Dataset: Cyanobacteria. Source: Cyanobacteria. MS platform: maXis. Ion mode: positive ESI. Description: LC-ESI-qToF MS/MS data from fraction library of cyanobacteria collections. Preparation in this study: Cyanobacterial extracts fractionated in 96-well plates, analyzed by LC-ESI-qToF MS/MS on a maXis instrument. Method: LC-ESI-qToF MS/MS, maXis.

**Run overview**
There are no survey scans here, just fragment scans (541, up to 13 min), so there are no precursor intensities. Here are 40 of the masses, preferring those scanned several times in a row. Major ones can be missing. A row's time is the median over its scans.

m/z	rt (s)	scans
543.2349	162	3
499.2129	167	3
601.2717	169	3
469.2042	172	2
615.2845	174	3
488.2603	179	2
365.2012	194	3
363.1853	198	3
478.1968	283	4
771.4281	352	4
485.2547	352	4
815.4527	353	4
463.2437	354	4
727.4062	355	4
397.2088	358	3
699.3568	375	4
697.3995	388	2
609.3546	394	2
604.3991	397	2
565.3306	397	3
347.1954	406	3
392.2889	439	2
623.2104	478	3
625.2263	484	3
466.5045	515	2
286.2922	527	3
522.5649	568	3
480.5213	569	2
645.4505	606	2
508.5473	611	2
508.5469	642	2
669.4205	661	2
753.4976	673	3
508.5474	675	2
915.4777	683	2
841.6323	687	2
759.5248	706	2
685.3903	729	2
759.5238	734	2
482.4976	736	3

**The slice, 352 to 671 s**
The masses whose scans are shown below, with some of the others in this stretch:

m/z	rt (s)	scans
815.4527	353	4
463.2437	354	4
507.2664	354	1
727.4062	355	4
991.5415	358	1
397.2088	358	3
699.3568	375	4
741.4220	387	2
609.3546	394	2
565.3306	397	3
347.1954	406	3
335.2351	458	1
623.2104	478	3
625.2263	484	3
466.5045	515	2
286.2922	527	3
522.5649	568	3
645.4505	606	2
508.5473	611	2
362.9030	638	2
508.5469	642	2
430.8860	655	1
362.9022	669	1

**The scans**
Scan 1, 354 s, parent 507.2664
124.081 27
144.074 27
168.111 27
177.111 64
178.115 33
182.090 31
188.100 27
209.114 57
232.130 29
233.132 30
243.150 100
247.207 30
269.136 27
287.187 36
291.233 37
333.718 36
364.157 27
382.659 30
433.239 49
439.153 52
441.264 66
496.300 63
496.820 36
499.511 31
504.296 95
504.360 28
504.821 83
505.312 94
Ion formula probably C22H45NaO9P+. Another ion of the same compound would help confirm this.

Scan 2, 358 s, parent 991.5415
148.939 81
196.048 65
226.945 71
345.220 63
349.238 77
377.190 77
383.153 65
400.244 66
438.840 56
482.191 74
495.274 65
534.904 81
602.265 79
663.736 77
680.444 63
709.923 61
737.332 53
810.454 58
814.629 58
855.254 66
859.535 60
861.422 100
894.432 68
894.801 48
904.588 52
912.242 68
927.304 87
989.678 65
Tentatively the lipid LPG 16:0 (C22H45O9P, [2M+Na]+). Another ion of the same compound would help confirm this.
Peaks: 861.422 C36H72NaO17P2+

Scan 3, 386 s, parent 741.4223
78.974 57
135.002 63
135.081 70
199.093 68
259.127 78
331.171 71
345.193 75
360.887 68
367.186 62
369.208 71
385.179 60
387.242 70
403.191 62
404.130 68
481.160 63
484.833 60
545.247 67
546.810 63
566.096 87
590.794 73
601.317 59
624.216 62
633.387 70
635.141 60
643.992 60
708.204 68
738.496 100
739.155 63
Ion formula probably C41H58N4NaO7+. Another ion of the same compound would help confirm this.

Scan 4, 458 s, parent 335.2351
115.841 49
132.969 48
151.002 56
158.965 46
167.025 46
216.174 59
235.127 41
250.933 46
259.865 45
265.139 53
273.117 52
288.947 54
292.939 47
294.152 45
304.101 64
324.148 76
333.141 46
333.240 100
Ion formula probably C22H32NaO+. Another ion of the same compound would help confirm this.

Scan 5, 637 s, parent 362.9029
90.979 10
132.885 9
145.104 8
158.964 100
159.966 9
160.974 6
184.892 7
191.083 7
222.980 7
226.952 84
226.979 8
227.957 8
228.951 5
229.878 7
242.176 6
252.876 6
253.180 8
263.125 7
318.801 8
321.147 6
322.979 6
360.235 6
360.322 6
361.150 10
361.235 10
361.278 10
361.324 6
Likely inorganic or metal-containing ion.

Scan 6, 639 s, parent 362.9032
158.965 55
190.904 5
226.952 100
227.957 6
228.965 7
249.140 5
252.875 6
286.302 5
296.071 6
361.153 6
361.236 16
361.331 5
Likely inorganic or metal-containing ion.

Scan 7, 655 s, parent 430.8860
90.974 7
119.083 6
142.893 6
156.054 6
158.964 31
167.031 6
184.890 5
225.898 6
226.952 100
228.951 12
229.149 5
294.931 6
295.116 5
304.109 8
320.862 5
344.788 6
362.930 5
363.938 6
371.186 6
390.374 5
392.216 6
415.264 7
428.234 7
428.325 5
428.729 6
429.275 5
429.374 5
Likely inorganic or metal-containing ion. A better scan would help confirm this.

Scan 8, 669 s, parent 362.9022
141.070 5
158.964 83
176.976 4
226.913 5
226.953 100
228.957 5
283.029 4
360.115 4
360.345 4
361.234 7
Likely inorganic or metal-containing ion.

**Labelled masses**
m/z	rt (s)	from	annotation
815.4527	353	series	probably an ethoxylated polymer, one of a series 44.026 Da apart in neutral mass
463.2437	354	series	probably an ethoxylated polymer, one of a series 44.026 Da apart in neutral mass
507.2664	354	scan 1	tentatively C22H45NaO9P+, in a PEG-type series, so probably a contaminant
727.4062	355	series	probably an ethoxylated polymer, one of a series 44.026 Da apart in neutral mass
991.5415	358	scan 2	tentatively LPG 16:0, C22H45O9P [2M+Na]+, though it lies in a PEG-type series
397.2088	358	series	probably an ethoxylated polymer, one of a series 44.026 Da apart in neutral mass
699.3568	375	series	probably an ethoxylated polymer, one of a series 44.026 Da apart in neutral mass
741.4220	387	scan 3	tentatively C41H58N4NaO7+
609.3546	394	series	probably an ethoxylated polymer, one of a series 44.026 Da apart in neutral mass
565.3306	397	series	probably an ethoxylated polymer, one of a series 44.026 Da apart in neutral mass
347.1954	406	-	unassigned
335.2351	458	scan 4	tentatively C22H32NaO+
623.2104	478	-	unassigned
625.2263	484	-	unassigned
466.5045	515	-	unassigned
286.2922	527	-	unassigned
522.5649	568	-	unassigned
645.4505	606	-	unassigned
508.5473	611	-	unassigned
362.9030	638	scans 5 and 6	probably an inorganic or metal-containing ion
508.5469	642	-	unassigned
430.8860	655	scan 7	probably an inorganic or metal-containing ion
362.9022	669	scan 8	probably an inorganic or metal-containing ion